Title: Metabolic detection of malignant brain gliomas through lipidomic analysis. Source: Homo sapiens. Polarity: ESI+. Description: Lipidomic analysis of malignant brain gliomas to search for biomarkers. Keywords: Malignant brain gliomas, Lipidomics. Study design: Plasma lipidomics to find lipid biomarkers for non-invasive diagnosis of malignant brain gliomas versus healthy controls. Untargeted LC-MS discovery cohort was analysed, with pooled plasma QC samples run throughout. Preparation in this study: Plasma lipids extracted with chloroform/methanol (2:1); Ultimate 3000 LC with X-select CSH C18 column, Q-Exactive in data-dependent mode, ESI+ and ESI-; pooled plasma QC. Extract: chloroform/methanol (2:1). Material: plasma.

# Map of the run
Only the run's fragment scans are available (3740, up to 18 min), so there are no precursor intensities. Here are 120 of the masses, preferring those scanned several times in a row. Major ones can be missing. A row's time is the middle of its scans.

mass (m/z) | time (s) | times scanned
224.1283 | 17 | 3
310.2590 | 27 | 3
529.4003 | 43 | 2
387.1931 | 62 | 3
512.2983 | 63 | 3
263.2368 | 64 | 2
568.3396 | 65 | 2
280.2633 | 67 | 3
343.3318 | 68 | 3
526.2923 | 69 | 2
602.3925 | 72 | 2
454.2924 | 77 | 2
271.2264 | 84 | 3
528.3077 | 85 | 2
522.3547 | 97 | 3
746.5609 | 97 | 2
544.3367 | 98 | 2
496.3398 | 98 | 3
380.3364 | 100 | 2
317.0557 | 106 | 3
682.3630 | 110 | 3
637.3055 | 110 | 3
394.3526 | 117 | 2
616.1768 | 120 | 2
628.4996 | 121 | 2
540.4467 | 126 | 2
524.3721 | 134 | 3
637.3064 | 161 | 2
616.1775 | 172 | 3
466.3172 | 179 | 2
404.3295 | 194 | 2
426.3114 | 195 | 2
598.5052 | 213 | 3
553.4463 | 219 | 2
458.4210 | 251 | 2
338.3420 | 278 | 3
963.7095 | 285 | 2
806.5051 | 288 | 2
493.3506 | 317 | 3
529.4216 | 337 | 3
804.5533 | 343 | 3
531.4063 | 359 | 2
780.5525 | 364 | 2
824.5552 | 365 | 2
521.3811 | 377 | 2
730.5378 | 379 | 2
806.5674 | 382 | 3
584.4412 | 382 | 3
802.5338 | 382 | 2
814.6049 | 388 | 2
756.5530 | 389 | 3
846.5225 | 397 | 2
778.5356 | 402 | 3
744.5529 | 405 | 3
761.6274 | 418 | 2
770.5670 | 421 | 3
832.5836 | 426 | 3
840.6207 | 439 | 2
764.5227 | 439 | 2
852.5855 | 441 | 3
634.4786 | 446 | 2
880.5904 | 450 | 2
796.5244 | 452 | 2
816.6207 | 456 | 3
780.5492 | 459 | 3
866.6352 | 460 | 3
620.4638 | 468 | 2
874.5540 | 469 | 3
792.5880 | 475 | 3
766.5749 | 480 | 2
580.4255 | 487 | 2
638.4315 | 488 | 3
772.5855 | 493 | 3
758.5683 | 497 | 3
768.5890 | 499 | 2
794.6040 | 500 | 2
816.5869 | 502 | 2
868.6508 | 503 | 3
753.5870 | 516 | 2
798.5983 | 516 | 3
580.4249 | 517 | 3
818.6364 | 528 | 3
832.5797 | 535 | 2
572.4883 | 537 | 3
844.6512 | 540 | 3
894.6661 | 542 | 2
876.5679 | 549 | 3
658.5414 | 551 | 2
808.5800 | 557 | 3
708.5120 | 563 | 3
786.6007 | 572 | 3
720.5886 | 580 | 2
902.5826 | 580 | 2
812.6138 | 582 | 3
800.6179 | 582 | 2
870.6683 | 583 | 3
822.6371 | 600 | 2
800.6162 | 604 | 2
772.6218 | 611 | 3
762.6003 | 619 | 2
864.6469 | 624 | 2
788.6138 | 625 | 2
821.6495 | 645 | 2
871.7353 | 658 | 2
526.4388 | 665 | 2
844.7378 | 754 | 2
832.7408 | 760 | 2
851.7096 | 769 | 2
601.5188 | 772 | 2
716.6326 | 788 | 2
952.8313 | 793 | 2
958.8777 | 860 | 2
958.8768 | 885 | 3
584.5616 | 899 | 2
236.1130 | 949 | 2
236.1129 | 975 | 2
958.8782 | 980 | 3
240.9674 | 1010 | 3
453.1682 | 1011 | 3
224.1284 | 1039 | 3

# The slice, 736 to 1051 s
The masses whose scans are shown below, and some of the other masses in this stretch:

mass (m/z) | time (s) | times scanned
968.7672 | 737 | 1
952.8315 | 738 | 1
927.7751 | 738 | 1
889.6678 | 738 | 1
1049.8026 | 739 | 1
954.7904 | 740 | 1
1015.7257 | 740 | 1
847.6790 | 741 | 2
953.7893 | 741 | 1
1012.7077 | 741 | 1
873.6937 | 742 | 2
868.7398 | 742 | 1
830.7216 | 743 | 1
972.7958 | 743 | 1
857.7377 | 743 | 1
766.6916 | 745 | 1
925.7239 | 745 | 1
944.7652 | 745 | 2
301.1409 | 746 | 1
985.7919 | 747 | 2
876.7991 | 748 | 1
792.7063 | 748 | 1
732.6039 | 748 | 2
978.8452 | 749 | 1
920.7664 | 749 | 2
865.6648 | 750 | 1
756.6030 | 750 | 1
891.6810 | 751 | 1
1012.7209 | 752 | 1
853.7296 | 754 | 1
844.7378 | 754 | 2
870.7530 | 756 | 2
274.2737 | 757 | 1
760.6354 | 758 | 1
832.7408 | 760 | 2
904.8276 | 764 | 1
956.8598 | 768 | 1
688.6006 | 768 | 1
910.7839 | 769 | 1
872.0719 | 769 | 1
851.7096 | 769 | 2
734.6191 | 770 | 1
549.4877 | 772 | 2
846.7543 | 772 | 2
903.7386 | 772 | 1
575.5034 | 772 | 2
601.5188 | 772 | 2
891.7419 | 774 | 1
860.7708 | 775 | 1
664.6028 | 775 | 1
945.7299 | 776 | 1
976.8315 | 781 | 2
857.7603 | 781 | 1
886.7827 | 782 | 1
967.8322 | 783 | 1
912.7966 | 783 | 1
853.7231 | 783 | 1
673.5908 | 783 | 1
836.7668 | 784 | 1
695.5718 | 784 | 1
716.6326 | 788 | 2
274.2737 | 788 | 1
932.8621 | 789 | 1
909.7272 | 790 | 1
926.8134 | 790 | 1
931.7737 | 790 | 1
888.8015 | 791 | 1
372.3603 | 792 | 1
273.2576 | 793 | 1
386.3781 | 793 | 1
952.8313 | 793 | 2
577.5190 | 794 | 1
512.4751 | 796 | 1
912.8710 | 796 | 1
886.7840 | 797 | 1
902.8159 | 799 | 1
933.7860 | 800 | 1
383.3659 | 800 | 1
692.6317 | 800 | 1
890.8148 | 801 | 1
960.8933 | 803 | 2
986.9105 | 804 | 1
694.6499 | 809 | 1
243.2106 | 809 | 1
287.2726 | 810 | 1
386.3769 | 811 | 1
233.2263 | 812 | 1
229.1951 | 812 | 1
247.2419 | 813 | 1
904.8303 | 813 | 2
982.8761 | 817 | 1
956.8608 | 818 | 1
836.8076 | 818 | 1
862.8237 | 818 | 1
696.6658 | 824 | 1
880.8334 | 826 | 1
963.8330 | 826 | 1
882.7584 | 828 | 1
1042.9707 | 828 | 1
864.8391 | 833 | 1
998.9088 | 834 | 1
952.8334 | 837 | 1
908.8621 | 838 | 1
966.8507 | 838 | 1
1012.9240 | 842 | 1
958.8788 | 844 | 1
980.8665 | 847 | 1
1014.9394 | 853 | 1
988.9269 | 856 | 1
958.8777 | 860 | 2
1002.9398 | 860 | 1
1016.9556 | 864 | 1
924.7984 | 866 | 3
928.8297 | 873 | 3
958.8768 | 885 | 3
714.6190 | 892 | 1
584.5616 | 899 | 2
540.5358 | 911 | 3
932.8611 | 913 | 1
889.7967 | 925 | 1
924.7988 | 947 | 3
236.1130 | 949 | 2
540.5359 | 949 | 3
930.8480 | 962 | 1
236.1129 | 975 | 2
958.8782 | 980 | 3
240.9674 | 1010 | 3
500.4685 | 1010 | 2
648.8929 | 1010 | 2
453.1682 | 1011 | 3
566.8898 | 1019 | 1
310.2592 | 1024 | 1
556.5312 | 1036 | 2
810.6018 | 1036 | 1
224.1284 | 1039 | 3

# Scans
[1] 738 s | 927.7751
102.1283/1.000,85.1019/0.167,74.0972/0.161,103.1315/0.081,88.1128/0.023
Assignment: Low-mass fragments fit 102.1283 C6H16N+, 85.1019 C6H13+, 74.0972 C4H12N+.

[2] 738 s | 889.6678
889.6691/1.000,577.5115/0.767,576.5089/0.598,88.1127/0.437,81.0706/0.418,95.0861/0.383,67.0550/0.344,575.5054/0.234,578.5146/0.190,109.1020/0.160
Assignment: Ion formula probably C55H94KO6+.
Assigned peaks:
  67.0550 C5H7+
  81.0706 C6H9+
  95.0861 C7H11+
  109.1020 C8H13+
  575.5054 C37H67O4+
  576.5089 C39H69K+•
  577.5115 C39H70K+
  889.6691 C55H94KO6+ precursor

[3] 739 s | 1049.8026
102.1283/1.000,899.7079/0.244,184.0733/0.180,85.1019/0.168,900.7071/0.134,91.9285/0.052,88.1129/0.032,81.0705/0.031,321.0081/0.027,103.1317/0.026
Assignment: Low-mass fragments fit 102.1283 C6H16N+, 85.1019 C6H13+.

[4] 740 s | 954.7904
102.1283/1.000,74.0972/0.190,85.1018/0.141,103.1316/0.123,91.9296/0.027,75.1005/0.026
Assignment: Ion formula probably C63H104NO5+. Another ion of the same compound would help confirm this.
Assigned peaks:
  74.0972 C4H12N+
  85.1018 C6H13+
  102.1283 C6H16N+

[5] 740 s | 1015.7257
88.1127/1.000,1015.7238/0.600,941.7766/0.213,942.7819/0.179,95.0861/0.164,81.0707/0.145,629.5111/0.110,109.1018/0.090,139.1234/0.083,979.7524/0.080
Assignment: Low-mass fragments fit 139.1234 C8H15N2+, 109.1018 C8H13+, 95.0861 C7H11+, 88.1127 C5H14N+, 81.0707 C6H9+.

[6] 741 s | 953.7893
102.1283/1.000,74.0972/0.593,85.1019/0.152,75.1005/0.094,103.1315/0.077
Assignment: Low-mass fragments fit 102.1283 C6H16N+, 85.1019 C6H13+, 74.0972 C4H12N+.

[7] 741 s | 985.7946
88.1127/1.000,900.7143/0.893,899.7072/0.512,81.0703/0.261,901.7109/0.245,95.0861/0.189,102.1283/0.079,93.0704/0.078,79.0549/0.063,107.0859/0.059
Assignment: Ion formula probably C63H105N2O6+. Another ion of the same compound would help confirm this.
Assigned peaks:
  79.0549 C6H7+
  81.0703 C6H9+
  88.1127 C5H14N+
  93.0704 C7H9+
  95.0861 C7H11+
  102.1283 C6H16N+
  107.0859 C8H11+
  899.7072 C58H93NO6+•
  900.7143 C58H94NO6+ loss of C5H11N
  901.7109 C57H93N2O6+ loss of C6H12

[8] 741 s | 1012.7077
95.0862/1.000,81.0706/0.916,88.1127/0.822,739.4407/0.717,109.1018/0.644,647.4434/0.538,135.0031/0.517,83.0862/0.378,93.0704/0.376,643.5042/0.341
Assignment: Low-mass fragments fit 109.1018 C8H13+, 95.0862 C7H11+, 93.0704 C7H9+, 88.1127 C5H14N+, 83.0862 C6H11+, 81.0706 C6H9+.

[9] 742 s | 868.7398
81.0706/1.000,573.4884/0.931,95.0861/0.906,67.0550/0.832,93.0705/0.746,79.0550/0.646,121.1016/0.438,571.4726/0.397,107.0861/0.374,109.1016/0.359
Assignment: [M+NH4]+ of TG 52:6, C55H94O6 (rule-based lipid annotation).
Assigned peaks:
  67.0550 C5H7+
  79.0550 C6H7+
  81.0706 C6H9+
  93.0705 C7H9+
  95.0861 C7H11+
  107.0861 C8H11+
  109.1016 C8H13+
  121.1016 C9H13+
  571.4726 C37H63O4+
  573.4884 C37H65O4+

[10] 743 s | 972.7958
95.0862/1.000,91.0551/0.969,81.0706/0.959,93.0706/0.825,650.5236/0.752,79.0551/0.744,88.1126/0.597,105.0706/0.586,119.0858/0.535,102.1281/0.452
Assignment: Ion formula probably C63H106NO6+.
Assigned peaks:
  79.0551 C6H7+
  81.0706 C6H9+
  91.0551 C7H7+
  93.0706 C7H9+
  95.0862 C7H11+
  105.0706 C8H9+
  119.0858 C9H11+

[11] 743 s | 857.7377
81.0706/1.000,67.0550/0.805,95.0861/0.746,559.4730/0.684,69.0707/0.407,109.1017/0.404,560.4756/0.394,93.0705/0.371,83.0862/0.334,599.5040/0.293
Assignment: Ion formula probably C54H98NO6+.

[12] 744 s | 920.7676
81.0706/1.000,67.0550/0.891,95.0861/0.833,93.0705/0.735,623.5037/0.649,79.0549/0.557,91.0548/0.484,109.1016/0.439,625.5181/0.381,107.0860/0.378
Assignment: triacylglycerol; TG 56:8; C59H98O6; [M+NH4]+. Only the total of carbons and double bonds is known.
Assigned peaks:
  67.0550 C5H7+
  79.0549 C6H7+
  81.0706 C6H9+
  91.0548 C7H7+
  93.0705 C7H9+
  95.0861 C7H11+
  107.0860 C8H11+
  109.1016 C8H13+
  623.5037 C41H67O4+
  625.5181 C41H69O4+

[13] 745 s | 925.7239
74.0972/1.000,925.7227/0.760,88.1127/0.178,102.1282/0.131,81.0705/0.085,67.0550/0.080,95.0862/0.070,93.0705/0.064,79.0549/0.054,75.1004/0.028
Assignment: Elutes with scan 12, and the two masses fit one molecule, C59H98O6, as [M+NH4]+ there and [M+Na]+ here. So this ion is probably C59H98NaO6+.

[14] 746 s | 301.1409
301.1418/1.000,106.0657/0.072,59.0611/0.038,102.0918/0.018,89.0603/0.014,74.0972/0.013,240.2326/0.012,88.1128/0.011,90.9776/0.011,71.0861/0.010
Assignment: Ion formula probably C16H22NaO4+. This scan alone may not settle the call.

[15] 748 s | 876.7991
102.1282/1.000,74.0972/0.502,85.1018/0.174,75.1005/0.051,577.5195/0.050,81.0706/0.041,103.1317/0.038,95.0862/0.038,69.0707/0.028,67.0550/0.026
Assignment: Ion formula probably C55H106NO6+. Class: Glycerolipids.
Assigned peaks:
  81.0706 C6H9+
  85.1018 C6H13+
  577.5195 C37H69O4+

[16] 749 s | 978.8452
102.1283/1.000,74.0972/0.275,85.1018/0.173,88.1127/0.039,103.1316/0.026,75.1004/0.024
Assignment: Ion formula probably C63H112NO6+.
Assigned peaks:
  85.1018 C6H13+

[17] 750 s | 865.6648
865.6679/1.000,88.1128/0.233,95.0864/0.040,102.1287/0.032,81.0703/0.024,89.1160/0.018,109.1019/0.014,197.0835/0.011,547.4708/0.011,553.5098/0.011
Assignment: Ion formula probably C53H94KO6+. Another ion of the same compound would help confirm this.

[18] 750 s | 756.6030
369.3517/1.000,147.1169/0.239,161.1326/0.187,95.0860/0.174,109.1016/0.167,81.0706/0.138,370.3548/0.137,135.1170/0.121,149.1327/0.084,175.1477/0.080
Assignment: Formula candidates: C43H82NO9+ 0.14. Low-mass fragments fit 161.1326 C12H17+, 149.1327 C11H17+, 147.1169 C11H15+, 135.1170 C10H15+, 109.1016 C8H13+, 95.0860 C7H11+, 81.0706 C6H9+.

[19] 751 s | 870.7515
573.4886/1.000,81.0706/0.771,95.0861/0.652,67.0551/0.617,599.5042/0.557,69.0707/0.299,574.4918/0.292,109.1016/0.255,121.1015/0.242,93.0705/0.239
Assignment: Lipid: TG 52:5 (C55H96O6, [M+NH4]+).
Assigned peaks:
  67.0551 C5H7+
  69.0707 C5H9+
  81.0706 C6H9+
  93.0705 C7H9+
  95.0861 C7H11+
  109.1016 C8H13+
  121.1015 C9H13+
  573.4886 C37H65O4+
  599.5042 C39H67O4+

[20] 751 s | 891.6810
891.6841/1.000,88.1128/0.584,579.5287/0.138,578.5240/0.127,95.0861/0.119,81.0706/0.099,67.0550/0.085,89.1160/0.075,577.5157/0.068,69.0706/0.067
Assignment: Elutes with scan 19, and together they fit one molecule, C55H96O6, as [M+NH4]+ there and [M+K]+ here. So this ion is probably C55H96KO6+.
Assigned peaks:
  67.0550 C5H7+
  69.0706 C5H9+
  81.0706 C6H9+
  95.0861 C7H11+
  577.5157 C39H70K+
  578.5240 C39H71K+•
  579.5287 C39H72K+
  891.6841 C55H96KO6+ precursor

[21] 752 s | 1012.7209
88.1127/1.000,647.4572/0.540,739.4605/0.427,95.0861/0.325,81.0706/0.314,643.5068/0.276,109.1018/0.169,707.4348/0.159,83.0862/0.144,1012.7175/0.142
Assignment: Low-mass fragments fit 109.1018 C8H13+, 95.0861 C7H11+, 88.1127 C5H14N+, 83.0862 C6H11+, 81.0706 C6H9+.

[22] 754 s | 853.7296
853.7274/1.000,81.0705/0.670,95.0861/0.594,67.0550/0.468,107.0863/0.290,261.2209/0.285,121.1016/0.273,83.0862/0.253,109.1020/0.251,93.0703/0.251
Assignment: Elutes with scan 19, and together they fit one molecule, C55H96O6, as [M+NH4]+ there and [M+H]+ here. Without that clue: Likely formula C53H98O6 ([M+Na]+, ion C53H98NaO6+).
Assigned peaks:
  67.0550 C5H7+
  81.0705 C6H9+
  83.0862 C6H11+
  93.0703 C7H9+
  95.0861 C7H11+
  107.0863 C8H11+
  109.1020 C8H13+
  121.1016 C9H13+
  853.7274 C53H98NaO6+ precursor

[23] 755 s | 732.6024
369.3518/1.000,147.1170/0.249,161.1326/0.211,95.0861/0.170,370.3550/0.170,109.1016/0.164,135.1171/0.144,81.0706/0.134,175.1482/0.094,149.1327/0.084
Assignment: Formula candidates: C41H82NO9+ 0.18. Low-mass fragments fit 161.1326 C12H17+, 149.1327 C11H17+, 147.1170 C11H15+, 135.1171 C10H15+, 109.1016 C8H13+, 95.0861 C7H11+, 81.0706 C6H9+.

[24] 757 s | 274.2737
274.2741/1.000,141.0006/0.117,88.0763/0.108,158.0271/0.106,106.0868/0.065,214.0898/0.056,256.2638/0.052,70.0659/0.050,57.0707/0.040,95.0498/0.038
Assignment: Composition C16H36NO2+; not identified further.

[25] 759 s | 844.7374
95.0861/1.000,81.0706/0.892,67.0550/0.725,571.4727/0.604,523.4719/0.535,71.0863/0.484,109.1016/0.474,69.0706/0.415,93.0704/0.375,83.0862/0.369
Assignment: [M+NH4]+ of TG 50:4, C53H94O6 (rule-based lipid annotation).
Assigned peaks:
  67.0550 C5H7+
  69.0706 C5H9+
  71.0863 C5H11+
  81.0706 C6H9+
  83.0862 C6H11+
  93.0704 C7H9+
  95.0861 C7H11+
  109.1016 C8H13+
  523.4719 C33H63O4+
  571.4727 C37H63O4+

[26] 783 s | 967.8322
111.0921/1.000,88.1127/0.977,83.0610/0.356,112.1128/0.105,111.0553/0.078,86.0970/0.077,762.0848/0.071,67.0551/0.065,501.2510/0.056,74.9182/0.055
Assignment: Low-mass fragments fit 112.1128 C7H14N+, 111.0921 C6H11N2+, 111.0553 C5H7N2O+, 88.1127 C5H14N+, 86.0970 C5H12N+, 83.0610 C4H7N2+, 67.0551 C5H7+.

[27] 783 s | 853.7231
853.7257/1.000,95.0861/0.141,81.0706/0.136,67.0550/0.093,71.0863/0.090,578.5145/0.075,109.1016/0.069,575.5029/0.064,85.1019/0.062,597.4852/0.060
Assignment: Likely formula C53H98O6 ([M+Na]+, ion C53H98NaO6+).
Assigned peaks:
  67.0550 C5H7+
  71.0863 C5H11+
  81.0706 C6H9+
  85.1019 C6H13+
  95.0861 C7H11+
  109.1016 C8H13+
  597.4852 C37H66NaO4+
  853.7257 C53H98NaO6+ precursor

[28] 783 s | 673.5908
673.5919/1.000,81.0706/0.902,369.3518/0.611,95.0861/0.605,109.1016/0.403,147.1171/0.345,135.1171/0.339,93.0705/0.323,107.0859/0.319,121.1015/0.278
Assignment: Probably CE 20:4, C47H76O2, as [M+H]+.
Assigned peaks:
  81.0706 C6H9+
  93.0705 C7H9+
  95.0861 C7H11+
  107.0859 C8H11+
  109.1016 C8H13+
  121.1015 C9H13+
  135.1171 C10H15+
  147.1171 C11H15+
  369.3518 C27H45+
  673.5919 C47H77O2+ precursor

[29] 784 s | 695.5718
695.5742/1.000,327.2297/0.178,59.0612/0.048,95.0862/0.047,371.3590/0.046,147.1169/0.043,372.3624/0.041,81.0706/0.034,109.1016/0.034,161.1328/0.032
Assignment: Elutes with scan 28, and the two masses fit one molecule, C47H76O2, as [M+H]+ there and [M+Na]+ here. Tentatively the lipid CE 20:4 (C47H76O2, [M+Na]+).
Assigned peaks:
  81.0706 C6H9+
  95.0862 C7H11+
  109.1016 C8H13+
  147.1169 C11H15+
  161.1328 C12H17+
  327.2297 C20H32NaO2+
  695.5742 C47H76NaO2+ precursor

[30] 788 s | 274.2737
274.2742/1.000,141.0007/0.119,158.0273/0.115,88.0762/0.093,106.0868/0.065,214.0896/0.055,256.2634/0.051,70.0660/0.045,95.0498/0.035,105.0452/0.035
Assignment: Composition C16H36NO2+; not identified further.

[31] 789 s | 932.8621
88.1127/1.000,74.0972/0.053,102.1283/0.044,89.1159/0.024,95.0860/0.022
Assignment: Ion formula probably C59H114NO6+.

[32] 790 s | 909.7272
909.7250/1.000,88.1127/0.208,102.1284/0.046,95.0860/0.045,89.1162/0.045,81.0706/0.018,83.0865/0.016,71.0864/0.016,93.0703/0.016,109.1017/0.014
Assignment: Low-mass fragments fit 109.1017 C8H13+, 102.1284 C6H16N+, 95.0860 C7H11+, 93.0703 C7H9+, 88.1127 C5H14N+, 83.0865 C6H11+, 81.0706 C6H9+, 71.0864 C5H11+.

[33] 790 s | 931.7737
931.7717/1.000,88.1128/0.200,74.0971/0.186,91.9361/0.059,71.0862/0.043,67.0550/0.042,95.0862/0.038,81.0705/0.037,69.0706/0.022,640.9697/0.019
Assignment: Ion formula probably C59H104NaO6+. This scan alone may not settle the call.

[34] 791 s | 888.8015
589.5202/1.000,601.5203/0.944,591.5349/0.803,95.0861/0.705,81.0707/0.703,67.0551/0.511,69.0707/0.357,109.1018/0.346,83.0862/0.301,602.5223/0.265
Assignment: [M+NH4]+ of TG 53:3, C56H102O6 (rule-based lipid annotation).
Assigned peaks:
  67.0551 C5H7+
  69.0707 C5H9+
  81.0707 C6H9+
  83.0862 C6H11+
  95.0861 C7H11+
  109.1018 C8H13+
  589.5202 C38H69O4+
  591.5349 C38H71O4+
  601.5203 C39H69O4+

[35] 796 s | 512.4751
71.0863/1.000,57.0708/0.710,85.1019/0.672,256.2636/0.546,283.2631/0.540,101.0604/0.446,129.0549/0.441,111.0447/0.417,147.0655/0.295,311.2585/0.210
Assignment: Composition C32H63O4+; not identified further. What was isolated is the M+1 isotope of that ion.

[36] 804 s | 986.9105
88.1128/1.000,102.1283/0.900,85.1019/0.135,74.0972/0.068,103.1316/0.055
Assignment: Ion formula probably C63H120NO6+.
Assigned peaks:
  85.1019 C6H13+

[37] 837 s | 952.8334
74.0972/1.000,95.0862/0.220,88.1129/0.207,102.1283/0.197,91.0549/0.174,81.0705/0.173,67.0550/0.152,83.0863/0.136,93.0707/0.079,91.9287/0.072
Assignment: Ion formula probably C61H110NO6+.
Assigned peaks:
  67.0550 C5H7+
  81.0705 C6H9+
  83.0863 C6H11+
  91.0549 C7H7+
  93.0707 C7H9+
  95.0862 C7H11+

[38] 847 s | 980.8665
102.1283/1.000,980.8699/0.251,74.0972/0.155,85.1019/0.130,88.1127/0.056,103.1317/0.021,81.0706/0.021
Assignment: Ion formula probably C61H115NNaO6+. Another ion of the same compound would help confirm this.
Assigned peaks:
  74.0972 C4H12N+
  85.1019 C6H13+
  88.1127 C5H14N+
  102.1283 C6H16N+
  980.8699 C61H115NNaO6+ precursor

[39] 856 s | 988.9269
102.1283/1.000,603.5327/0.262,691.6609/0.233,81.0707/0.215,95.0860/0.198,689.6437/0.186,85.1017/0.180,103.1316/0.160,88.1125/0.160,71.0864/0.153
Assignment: Composition C63H122NO6+; not identified further. Class: Glycerolipids.
Assigned peaks:
  71.0864 C5H11+
  81.0707 C6H9+
  85.1017 C6H13+
  95.0860 C7H11+
  689.6437 C45H85O4+
  691.6609 C45H87O4+

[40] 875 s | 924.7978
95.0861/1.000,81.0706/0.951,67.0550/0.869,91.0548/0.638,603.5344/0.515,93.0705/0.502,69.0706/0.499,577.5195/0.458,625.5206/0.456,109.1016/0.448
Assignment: Composition C59H106NO6+; not identified further.
Assigned peaks:
  67.0550 C5H7+
  69.0706 C5H9+
  81.0706 C6H9+
  91.0548 C7H7+
  93.0705 C7H9+
  95.0861 C7H11+
  109.1016 C8H13+
  577.5195 C37H69O4+
  603.5344 C39H71O4+
  625.5206 C41H69O4+

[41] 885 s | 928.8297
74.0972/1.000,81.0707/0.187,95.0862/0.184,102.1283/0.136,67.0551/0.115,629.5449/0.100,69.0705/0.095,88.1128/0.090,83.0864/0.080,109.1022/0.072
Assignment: Composition C59H110NO6+; not identified further.
Assigned peaks:
  67.0551 C5H7+
  69.0705 C5H9+
  81.0707 C6H9+
  83.0864 C6H11+
  95.0862 C7H11+
  109.1022 C8H13+

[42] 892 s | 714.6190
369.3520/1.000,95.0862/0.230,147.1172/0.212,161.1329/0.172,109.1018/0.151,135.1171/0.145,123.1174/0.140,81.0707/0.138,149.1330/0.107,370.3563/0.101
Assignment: Level 3: CE 22:6 | C49H76O2 | [M+NH4]+. Double-bond position and branching are not determined.
Assigned peaks:
  81.0707 C6H9+
  95.0862 C7H11+
  109.1018 C8H13+
  123.1174 C9H15+
  135.1171 C10H15+
  147.1172 C11H15+
  149.1330 C11H17+
  161.1329 C12H17+
  369.3520 C27H45+

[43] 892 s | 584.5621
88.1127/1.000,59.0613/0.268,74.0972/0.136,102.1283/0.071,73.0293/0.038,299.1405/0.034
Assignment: Formula candidates: C36H74NO4+ 0.78. Low-mass fragments fit 102.1283 C6H16N+, 88.1127 C5H14N+, 74.0972 C4H12N+.

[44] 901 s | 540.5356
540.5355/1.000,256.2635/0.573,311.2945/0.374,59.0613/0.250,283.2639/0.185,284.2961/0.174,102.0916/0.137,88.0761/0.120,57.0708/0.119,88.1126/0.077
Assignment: Composition C34H70NO3+; not identified further.
Assigned peaks:
  57.0708 C4H9+
  256.2635 C16H34NO+
  283.2639 C18H35O2+
  284.2961 C18H38NO+
  311.2945 C20H39O2+
  540.5355 C34H70NO3+ precursor

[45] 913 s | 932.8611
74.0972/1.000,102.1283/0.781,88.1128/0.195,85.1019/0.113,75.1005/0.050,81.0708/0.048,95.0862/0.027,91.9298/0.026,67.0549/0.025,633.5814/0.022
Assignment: Ion formula probably C59H114NO6+.
Assigned peaks:
  81.0708 C6H9+
  85.1019 C6H13+

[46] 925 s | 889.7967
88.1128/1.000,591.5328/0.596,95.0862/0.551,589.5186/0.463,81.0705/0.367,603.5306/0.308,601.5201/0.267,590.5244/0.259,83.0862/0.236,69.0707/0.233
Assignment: Ion formula probably C55H105N2O6+. Another ion of the same compound would help confirm this.
Assigned peaks:
  69.0707 C5H9+
  81.0705 C6H9+
  83.0862 C6H11+
  88.1128 C5H14N+
  95.0862 C7H11+
  591.5328 C33H71N2O6+
  603.5306 C34H71N2O6+

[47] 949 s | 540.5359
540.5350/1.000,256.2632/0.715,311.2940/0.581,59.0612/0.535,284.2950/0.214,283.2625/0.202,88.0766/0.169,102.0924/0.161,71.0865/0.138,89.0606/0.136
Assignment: Composition C34H70NO3+; not identified further.
Assigned peaks:
  71.0865 C5H11+
  256.2632 C16H34NO+
  283.2625 C18H35O2+
  284.2950 C18H38NO+
  311.2940 C20H39O2+
  540.5350 C34H70NO3+ precursor

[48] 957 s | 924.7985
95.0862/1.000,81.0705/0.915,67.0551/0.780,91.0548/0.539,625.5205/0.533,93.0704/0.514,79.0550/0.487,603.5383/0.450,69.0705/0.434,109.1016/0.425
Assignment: [M+NH4]+ of TG 56:6, C59H102O6 (rule-based lipid annotation).
Assigned peaks:
  67.0551 C5H7+
  69.0705 C5H9+
  79.0550 C6H7+
  81.0705 C6H9+
  91.0548 C7H7+
  93.0704 C7H9+
  95.0862 C7H11+
  109.1016 C8H13+
  603.5383 C39H71O4+
  625.5205 C41H69O4+

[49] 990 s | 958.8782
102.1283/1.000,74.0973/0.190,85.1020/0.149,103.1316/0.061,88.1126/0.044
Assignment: Low-mass fragments fit 102.1283 C6H16N+, 85.1020 C6H13+, 74.0973 C4H12N+.

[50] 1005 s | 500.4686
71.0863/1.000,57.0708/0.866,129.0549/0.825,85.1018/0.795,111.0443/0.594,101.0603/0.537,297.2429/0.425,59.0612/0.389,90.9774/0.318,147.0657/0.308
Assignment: Likely formula C30H58O4 ([M+NH4]+, ion C30H62NO4+).
Assigned peaks:
  57.0708 C4H9+
  71.0863 C5H11+
  85.1018 C6H13+
  101.0603 C5H9O2+
  111.0443 C6H7O2+
  129.0549 C6H9O3+
  147.0657 C6H11O4+
Structure candidates for C30H58O4 [M+NH4]+, most likely first:
  bis(10-methylundecyl) hexanedioate, CC(C)CCCCCCCCCOC(=O)CCCCC(=O)OCCCCCCCCCC(C)C: 26%
  didodecyl hexanedioate, CCCCCCCCCCCCOC(=O)CCCCC(=O)OCCCCCCCCCCCC: 10%
  bis(2-butyloctyl) hexanedioate, CCCCCCC(CCCC)COC(=O)CCCCC(=O)OCC(CCCC)CCCCCC: 4%
  bis(2-ethyldecyl) hexanedioate, CCCCCCCCC(CC)COC(=O)CCCCC(=O)OCC(CC)CCCCCCCC: 3%
  none of these: 57%

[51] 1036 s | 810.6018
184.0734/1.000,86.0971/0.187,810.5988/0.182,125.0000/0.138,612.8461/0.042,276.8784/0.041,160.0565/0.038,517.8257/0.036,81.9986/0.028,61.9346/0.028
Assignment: Fragments are those of a phosphatidylcholine. Mass fits PC 38:4, C46H84NO8P, as [M+H]+.
Assigned peaks:
  86.0971 C5H12N+
  125.0000 C2H6O4P+
  184.0734 C5H15NO4P+
  810.5988 C46H85NO8P+ precursor

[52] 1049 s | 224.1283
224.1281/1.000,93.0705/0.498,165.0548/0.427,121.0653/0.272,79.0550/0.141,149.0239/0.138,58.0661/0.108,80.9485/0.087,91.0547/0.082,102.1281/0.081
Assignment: Composition C12H18NO3+; not identified further.
Assigned peaks:
  58.0661 C3H8N+
  79.0550 C6H7+
  91.0547 C7H7+
  93.0705 C7H9+
  121.0653 C8H9O+
  165.0548 C9H9O3+ loss of C3H9N
  224.1281 C12H18NO3+ precursor

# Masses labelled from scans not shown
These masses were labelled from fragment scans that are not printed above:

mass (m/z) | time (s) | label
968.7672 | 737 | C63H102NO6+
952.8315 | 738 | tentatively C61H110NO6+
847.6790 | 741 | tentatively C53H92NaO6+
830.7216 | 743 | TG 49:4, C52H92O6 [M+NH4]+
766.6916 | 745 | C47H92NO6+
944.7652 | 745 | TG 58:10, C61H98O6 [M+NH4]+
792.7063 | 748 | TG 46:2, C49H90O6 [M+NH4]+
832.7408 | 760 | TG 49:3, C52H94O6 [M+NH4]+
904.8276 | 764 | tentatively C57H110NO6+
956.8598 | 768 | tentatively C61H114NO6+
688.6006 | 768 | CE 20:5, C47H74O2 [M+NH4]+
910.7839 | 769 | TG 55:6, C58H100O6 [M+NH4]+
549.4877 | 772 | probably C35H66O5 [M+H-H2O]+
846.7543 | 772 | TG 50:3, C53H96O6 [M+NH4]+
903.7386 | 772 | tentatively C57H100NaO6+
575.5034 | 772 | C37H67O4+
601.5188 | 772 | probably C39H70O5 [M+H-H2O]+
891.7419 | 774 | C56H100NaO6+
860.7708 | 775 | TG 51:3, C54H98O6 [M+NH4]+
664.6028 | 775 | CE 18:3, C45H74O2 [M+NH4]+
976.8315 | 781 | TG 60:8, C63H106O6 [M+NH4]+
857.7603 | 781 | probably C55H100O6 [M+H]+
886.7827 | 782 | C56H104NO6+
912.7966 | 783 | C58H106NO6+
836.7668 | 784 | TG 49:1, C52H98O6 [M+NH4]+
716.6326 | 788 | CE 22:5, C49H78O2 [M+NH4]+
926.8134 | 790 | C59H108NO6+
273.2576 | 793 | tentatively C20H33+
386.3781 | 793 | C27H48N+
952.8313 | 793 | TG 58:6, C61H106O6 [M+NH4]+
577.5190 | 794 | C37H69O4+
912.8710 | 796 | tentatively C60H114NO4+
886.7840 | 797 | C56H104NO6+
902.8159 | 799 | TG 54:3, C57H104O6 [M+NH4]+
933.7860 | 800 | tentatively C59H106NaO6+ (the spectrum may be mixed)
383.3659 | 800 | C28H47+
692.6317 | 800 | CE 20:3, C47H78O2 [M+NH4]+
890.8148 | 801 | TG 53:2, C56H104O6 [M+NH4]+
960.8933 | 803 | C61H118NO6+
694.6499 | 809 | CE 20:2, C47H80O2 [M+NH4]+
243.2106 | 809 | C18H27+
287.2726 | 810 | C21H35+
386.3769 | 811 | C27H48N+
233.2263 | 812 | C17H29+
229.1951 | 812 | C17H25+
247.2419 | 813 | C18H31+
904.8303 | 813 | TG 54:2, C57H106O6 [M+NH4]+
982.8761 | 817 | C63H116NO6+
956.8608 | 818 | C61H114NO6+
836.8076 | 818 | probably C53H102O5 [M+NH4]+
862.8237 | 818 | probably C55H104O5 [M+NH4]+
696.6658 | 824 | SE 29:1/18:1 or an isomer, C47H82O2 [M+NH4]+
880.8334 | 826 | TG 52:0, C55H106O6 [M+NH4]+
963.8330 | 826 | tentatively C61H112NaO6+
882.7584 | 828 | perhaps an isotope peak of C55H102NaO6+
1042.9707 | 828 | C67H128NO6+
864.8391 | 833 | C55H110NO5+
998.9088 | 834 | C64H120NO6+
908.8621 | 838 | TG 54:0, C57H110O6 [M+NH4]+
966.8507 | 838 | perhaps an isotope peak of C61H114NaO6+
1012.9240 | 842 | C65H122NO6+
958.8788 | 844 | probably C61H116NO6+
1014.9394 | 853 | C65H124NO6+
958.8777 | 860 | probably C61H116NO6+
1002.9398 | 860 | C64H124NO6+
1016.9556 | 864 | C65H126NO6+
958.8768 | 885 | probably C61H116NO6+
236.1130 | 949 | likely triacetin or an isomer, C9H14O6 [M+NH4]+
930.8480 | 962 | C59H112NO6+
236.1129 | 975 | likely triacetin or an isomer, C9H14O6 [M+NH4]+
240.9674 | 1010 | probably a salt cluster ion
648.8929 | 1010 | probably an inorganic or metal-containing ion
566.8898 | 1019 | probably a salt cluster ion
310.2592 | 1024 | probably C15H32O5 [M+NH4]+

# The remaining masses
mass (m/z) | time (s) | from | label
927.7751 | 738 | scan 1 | not assigned
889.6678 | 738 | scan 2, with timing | probably [M+K]+ of the molecule that gives 868.7398 (TG 52:6)
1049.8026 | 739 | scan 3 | not assigned
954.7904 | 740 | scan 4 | tentatively C63H104NO5+
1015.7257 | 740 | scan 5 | not assigned
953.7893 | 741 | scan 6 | not assigned
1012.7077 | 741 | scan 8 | not assigned
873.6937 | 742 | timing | probably [M+Na]+ of the molecule that gives 868.7398 (TG 52:6)
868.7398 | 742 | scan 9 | TG 52:6, C55H94O6 [M+NH4]+
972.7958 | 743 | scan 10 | tentatively C63H106NO6+
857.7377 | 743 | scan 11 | perhaps an isotope peak of C54H98NO6+
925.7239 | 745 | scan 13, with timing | probably [M+Na]+ of the molecule that gives 920.7664 (TG 56:8)
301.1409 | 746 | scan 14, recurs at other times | tentatively C16H22NaO4+ (perhaps background, or a peak's tail)
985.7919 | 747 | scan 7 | tentatively C63H105N2O6+
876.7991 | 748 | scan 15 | tentatively C55H106NO6+
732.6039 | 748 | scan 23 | not assigned
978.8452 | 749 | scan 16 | tentatively C63H112NO6+
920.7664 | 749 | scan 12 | TG 56:8, C59H98O6 [M+NH4]+
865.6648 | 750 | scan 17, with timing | probably [M+K]+ of the molecule that gives 844.7378 (TG 50:4)
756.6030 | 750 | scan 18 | not assigned
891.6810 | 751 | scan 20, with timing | probably [M+K]+ of the molecule that gives 870.7530 (TG 52:5)
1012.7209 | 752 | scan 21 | not assigned
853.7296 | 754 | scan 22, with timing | probably C53H98O6 [M+Na]+, though it may just be [M+H]+ of the molecule that gives 870.7530 (TG 52:5)
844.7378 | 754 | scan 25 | TG 50:4, C53H94O6 [M+NH4]+
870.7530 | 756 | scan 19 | TG 52:5, C55H96O6 [M+NH4]+
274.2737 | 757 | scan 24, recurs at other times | probably C16H36NO2+ (perhaps background, or a peak's tail)
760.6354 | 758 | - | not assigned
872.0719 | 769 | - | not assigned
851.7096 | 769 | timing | probably [M+Na]+ of the molecule that gives 846.7543 (TG 50:3)
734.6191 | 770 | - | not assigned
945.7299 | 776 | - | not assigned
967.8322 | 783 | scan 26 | not assigned
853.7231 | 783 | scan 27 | probably C53H98O6 [M+Na]+
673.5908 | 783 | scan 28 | likely CE 20:4, C47H76O2 [M+H]+
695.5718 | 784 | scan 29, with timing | probably [M+Na]+ of the molecule that gives 673.5908 (likely CE 20:4)
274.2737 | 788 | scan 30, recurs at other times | probably C16H36NO2+ (perhaps background, or a peak's tail)
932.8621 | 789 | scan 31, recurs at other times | tentatively C59H114NO6+ (perhaps background, or a peak's tail)
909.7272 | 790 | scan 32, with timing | probably [M+K]+ of the molecule that gives 888.8015 (TG 53:3)
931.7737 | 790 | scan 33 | tentatively C59H104NaO6+
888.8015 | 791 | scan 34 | TG 53:3, C56H102O6 [M+NH4]+
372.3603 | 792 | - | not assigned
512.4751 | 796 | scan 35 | perhaps an isotope peak of C32H63O4+
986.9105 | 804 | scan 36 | tentatively C63H120NO6+
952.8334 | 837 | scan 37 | tentatively C61H110NO6+
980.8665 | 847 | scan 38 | tentatively C61H115NNaO6+
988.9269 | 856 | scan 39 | C63H122NO6+
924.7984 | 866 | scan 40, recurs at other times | C59H106NO6+ (perhaps background, or a peak's tail)
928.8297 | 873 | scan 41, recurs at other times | C59H110NO6+ (perhaps background, or a peak's tail)
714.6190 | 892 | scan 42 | CE 22:6, C49H76O2 [M+NH4]+
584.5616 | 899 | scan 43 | not assigned
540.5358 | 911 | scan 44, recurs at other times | C34H70NO3+ (perhaps background, or a peak's tail)
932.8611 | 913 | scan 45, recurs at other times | tentatively C59H114NO6+ (perhaps background, or a peak's tail)
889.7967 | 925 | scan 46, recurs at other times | tentatively C55H105N2O6+ (perhaps background, or a peak's tail)
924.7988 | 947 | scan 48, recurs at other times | TG 56:6, C59H102O6 [M+NH4]+ (perhaps background, or a peak's tail)
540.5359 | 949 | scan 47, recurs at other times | C34H70NO3+ (perhaps background, or a peak's tail)
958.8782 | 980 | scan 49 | not assigned
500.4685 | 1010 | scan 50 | probably C30H58O4 [M+NH4]+
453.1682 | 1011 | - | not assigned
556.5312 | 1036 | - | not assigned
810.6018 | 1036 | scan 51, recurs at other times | PC 38:4, C46H84NO8P [M+H]+ (perhaps background, or a peak's tail)
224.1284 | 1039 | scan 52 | C12H18NO3+

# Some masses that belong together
- At 742 s, 3 masses probably come from one molecule, TG 52:6 (C55H94O6): 868.7398 [M+NH4]+, 873.6937 [M+Na]+ and 889.6678 [M+K]+.
- At 749 s, 2 masses probably come from one molecule, TG 56:8 (C59H98O6): 920.7664 [M+NH4]+ and 925.7239 [M+Na]+.
- At 754 s, 2 masses probably come from one molecule, TG 50:4 (C53H94O6): 844.7378 [M+NH4]+ and 865.6648 [M+K]+.
- At 756 s, 2 masses probably come from one molecule, TG 52:5 (C55H96O6): 870.7530 [M+NH4]+ and 891.6810 [M+K]+.
- At 772 s, 2 masses probably come from one molecule, TG 50:3 (C53H96O6): 846.7543 [M+NH4]+ and 851.7096 [M+Na]+.
- At 783 s, 2 masses probably come from one molecule, likely CE 20:4 (C47H76O2): 673.5908 [M+H]+ and 695.5718 [M+Na]+.
- At 791 s, 2 masses probably come from one molecule, TG 53:3 (C56H102O6): 888.8015 [M+NH4]+ and 909.7272 [M+K]+.